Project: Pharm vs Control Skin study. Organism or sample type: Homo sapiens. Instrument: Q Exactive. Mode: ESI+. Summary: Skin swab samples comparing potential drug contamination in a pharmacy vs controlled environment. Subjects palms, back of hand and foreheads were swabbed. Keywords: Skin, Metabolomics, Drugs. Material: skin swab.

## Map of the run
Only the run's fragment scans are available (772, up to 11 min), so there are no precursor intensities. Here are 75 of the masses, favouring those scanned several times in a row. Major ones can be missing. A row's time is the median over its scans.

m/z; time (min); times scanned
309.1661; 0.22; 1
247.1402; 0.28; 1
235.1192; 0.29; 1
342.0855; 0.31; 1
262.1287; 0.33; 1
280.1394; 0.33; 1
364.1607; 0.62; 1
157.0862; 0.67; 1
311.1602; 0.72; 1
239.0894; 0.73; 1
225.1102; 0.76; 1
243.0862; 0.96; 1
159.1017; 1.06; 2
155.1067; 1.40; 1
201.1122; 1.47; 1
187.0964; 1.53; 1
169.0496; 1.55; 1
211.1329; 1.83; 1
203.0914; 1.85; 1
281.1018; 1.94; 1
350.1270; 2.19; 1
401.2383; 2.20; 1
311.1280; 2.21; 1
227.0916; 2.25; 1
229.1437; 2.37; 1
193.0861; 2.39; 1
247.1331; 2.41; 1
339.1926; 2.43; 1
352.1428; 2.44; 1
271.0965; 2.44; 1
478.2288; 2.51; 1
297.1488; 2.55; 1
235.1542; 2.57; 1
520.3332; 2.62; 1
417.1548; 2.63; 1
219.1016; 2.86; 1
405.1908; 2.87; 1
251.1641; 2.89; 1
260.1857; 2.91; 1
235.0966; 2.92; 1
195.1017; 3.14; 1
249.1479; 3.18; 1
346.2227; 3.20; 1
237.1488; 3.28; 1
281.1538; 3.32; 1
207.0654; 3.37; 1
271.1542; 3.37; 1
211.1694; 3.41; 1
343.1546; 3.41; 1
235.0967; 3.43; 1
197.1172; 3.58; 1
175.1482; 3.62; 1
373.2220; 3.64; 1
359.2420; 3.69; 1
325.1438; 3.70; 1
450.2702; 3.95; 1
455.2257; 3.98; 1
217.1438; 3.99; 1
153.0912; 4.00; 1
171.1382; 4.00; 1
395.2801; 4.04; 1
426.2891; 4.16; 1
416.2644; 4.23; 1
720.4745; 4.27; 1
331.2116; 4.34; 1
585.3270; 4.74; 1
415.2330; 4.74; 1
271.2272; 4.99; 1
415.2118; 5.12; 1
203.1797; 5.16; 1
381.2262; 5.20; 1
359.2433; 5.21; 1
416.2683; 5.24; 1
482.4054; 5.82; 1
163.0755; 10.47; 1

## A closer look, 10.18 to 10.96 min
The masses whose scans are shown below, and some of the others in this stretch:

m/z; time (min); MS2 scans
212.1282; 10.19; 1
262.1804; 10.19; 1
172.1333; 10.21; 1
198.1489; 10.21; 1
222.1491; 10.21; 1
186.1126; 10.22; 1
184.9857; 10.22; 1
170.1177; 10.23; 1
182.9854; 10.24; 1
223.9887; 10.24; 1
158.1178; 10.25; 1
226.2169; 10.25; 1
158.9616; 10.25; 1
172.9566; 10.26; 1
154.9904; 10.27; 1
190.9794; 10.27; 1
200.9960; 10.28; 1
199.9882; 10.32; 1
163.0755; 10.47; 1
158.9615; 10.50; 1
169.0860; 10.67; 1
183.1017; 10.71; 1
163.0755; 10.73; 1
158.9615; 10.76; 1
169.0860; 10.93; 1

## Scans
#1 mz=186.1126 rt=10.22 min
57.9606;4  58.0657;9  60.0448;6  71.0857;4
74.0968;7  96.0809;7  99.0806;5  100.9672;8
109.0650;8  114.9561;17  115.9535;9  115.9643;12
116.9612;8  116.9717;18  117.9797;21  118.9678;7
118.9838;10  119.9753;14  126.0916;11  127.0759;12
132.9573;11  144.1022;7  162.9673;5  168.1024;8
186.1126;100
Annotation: Ion formula C9H16NO3+; adduct and structure open. This scan alone may not settle the call.

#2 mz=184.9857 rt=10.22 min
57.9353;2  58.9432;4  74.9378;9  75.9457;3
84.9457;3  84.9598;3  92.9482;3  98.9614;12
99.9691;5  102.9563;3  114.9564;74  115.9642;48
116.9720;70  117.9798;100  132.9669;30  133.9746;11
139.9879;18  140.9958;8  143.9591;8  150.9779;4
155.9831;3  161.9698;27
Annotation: Likely inorganic or metal-containing ion. Estimated probability 0.80.

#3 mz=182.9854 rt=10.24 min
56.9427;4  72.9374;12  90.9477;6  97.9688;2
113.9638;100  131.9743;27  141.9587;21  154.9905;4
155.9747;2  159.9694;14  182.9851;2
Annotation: Likely inorganic or metal-containing ion. Estimated probability 0.80.

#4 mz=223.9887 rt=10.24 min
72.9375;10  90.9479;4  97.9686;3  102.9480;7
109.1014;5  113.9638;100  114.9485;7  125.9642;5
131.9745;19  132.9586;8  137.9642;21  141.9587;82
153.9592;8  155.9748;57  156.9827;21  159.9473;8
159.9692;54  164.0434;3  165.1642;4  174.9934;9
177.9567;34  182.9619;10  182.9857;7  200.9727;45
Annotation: Likely inorganic or metal-containing ion. Estimated probability 0.80.

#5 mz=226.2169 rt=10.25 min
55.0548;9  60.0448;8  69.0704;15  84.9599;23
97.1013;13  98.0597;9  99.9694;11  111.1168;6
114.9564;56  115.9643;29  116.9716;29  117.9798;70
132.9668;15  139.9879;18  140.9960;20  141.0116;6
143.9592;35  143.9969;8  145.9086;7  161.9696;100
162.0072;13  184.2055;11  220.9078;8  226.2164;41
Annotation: Tentative composition C14H28NO+. This spectrum alone may not be enough to confirm it. Much of the strong signal is not assigned to this ion.

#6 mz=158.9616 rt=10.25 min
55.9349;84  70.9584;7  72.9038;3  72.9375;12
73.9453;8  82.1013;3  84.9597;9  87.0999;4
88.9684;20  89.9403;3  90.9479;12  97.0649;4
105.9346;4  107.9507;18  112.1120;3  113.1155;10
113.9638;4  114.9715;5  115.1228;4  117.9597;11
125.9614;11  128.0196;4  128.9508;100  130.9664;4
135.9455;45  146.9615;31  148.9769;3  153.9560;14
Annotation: Likely salt cluster ion. Estimated probability 0.80.

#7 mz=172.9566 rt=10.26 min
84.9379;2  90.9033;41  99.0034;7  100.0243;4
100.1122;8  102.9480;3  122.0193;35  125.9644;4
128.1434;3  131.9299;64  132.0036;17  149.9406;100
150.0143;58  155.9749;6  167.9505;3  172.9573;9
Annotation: Likely iron adduct ion: FeC4H6N2Cl+. Estimated probability 0.97.

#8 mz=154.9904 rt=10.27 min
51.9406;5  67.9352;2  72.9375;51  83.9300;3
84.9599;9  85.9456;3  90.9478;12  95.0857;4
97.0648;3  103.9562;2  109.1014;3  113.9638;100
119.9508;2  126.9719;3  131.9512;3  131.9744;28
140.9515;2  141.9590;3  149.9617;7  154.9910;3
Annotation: Likely inorganic or metal-containing ion. Estimated probability 0.80.

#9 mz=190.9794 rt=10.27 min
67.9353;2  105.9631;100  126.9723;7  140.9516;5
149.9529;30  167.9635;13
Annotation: Likely inorganic or metal-containing ion. Estimated probability 0.80.

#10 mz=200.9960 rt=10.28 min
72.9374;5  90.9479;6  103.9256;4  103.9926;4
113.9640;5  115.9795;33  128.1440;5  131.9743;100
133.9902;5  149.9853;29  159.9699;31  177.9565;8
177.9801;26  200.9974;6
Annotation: Likely inorganic or metal-containing ion. Estimated probability 0.80.

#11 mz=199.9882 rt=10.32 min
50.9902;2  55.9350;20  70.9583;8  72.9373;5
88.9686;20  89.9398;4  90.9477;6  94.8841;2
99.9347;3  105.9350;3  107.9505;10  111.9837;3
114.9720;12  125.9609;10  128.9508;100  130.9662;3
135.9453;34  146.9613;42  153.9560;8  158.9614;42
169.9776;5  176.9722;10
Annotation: Likely inorganic or metal-containing ion. Estimated probability 0.80.

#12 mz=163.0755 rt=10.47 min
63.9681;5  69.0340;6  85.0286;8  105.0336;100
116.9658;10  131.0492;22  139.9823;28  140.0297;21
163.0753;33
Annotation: Likely formula C10H10O2 ([M+H]+, ion C10H11O2+). Estimated probability 0.90.
Annotated peaks:
  69.0340: C4H5O+ (C6H6O lost)
  85.0286: C4H5O2+ (C6H6 lost)
  105.0336: C7H5O+ (C3H6O lost)
  131.0492: C9H7O+ (CH4O lost)
  163.0753: precursor
Candidates for C10H10O2 [M+H]+, with the chance of each:
  Benzoylacetone, CC(=O)CC(=O)c1ccccc1: 0.62
  other: 0.38

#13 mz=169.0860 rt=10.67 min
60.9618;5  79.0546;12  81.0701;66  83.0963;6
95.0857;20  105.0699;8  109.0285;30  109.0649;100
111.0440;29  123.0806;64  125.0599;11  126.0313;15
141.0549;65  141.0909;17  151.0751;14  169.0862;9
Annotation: Likely formula C9H12O3 ([M+H]+, ion C9H13O3+). Estimated probability 0.78.
Annotated peaks:
  79.0546: C6H7+ (C3H6O3 lost)
  81.0701: C6H9+ (C3H4O3 lost)
  95.0857: C7H11+ (C2H2O3 lost)
  105.0699: C8H9+ (CH2O2 + H2O lost)
  109.0285: C6H5O2+ (C3H8O lost)
  109.0649: C7H9O+ (C2H4O2 lost)
  111.0440: C6H7O2+ (C3H6O lost)
  123.0806: C8H11O+ (CH2O2 lost)
  125.0599: C7H9O2+ (C2H4O lost)
  126.0313: C6H6O3+•
  141.0549: C7H9O3+ (C2H4 lost)
  141.0909: C8H13O2+ (CO lost)
  151.0751: C9H11O2+ (H2O lost)
  169.0862: precursor
Candidates for C9H12O3 [M+H]+, with the chance of each:
  3-methyl-2-(3-oxobutyl)-2H-furan-5-one, CC(=O)CCC1OC(=O)C=C1C: 0.16
  CC(=O)CCC1=C(C)COC1=O (in silico): 0.08
  3,5-dimethyl-5-(2-oxopropyl)furan-2-one, CC(=O)CC1(C)C=C(C)C(=O)O1: 0.05
  2-(3-oxobutyl)cyclopentane-1,3-dione, CC(=O)CCC1C(=O)CCC1=O: 0.03
  other: 0.68

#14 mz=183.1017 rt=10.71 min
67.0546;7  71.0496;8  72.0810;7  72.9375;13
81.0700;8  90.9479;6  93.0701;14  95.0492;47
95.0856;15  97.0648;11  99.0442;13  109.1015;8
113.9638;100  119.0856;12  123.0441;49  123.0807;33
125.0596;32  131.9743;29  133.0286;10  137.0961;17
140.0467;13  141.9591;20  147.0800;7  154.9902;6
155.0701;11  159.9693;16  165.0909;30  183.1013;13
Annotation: Likely formula C10H14O3 ([M+H]+, ion C10H15O3+). Estimated probability 0.81.
Annotated peaks:
  67.0546: C5H7+
  71.0496: C4H7O+
  81.0700: C6H9+
  93.0701: C7H9+ (C3H6O3 lost)
  95.0492: C6H7O+ (C4H8O2 lost)
  95.0856: C7H11+ (C3H4O3 lost)
  97.0648: C6H9O+ (C4H6O2 lost)
  99.0442: C5H7O2+ (C5H8O lost)
  109.1015: C8H13+ (C2H2O3 lost)
  119.0856: C9H11+ (CH2O2 + H2O lost)
  123.0441: C7H7O2+ (C3H8O lost)
  123.0807: C8H11O+ (C2H4O2 lost)
  125.0596: C7H9O2+ (C3H6O lost)
  137.0961: C9H13O+ (CH2O2 lost)
  140.0467: C7H8O3+•
  147.0800: C10H11O+ (2 H2O lost)
  155.0701: C8H11O3+ (C2H4 lost)
  165.0909: C10H13O2+ (H2O lost)
  183.1013: precursor

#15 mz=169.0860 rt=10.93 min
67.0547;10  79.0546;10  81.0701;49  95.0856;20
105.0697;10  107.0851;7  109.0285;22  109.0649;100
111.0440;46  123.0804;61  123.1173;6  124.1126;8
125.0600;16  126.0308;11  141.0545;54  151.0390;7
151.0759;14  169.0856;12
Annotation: Likely formula C9H12O3 ([M+H]+, ion C9H13O3+). Estimated probability 0.78.
Annotated peaks:
  67.0547: C5H7+
  79.0546: C6H7+ (C3H6O3 lost)
  81.0701: C6H9+ (C3H4O3 lost)
  95.0856: C7H11+ (C2H2O3 lost)
  105.0697: C8H9+ (CH2O2 + H2O lost)
  107.0851: C8H11+ (CH2O3 lost)
  109.0285: C6H5O2+ (C3H8O lost)
  109.0649: C7H9O+ (C2H4O2 lost)
  111.0440: C6H7O2+ (C3H6O lost)
  123.0804: C8H11O+ (CH2O2 lost)
  125.0600: C7H9O2+ (C2H4O lost)
  126.0308: C6H6O3+•
  141.0545: C7H9O3+ (C2H4 lost)
  151.0759: C9H11O2+ (H2O lost)
  169.0856: precursor
Candidates for C9H12O3 [M+H]+, with the chance of each:
  3-methyl-2-(3-oxobutyl)-2H-furan-5-one, CC(=O)CCC1OC(=O)C=C1C: 0.16
  CC(=O)CCC1=C(C)COC1=O (in silico): 0.08
  3,5-dimethyl-5-(2-oxopropyl)furan-2-one, CC(=O)CC1(C)C=C(C)C(=O)O1: 0.05
  2-(3-oxobutyl)cyclopentane-1,3-dione, CC(=O)CCC1C(=O)CCC1=O: 0.03
  other: 0.68

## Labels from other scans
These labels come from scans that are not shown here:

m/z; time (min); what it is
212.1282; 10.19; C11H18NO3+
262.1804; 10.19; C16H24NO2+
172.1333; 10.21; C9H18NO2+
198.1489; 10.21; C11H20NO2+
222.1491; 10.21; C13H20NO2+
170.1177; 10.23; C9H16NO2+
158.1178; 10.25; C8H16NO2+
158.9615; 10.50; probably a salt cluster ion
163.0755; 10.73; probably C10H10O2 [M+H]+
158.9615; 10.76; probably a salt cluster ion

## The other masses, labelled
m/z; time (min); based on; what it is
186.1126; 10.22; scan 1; probably C9H16NO3+
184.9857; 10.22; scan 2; probably an inorganic or metal-containing ion
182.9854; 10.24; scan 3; probably an inorganic or metal-containing ion
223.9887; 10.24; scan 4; probably an inorganic or metal-containing ion
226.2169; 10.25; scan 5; tentatively C14H28NO+ (the spectrum may be mixed)
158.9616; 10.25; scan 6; probably a salt cluster ion
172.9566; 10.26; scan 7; probably an iron adduct ion
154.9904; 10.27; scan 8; probably an inorganic or metal-containing ion
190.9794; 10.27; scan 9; probably an inorganic or metal-containing ion
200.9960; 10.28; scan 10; probably an inorganic or metal-containing ion
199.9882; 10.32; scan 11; probably an inorganic or metal-containing ion
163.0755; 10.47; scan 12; probably C10H10O2 [M+H]+
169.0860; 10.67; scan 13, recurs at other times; probably C9H12O3 [M+H]+ (perhaps background, or a peak's tail)
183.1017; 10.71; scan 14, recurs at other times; probably C10H14O3 [M+H]+ (perhaps background, or a peak's tail)
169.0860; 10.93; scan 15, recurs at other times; probably C9H12O3 [M+H]+ (perhaps background, or a peak's tail)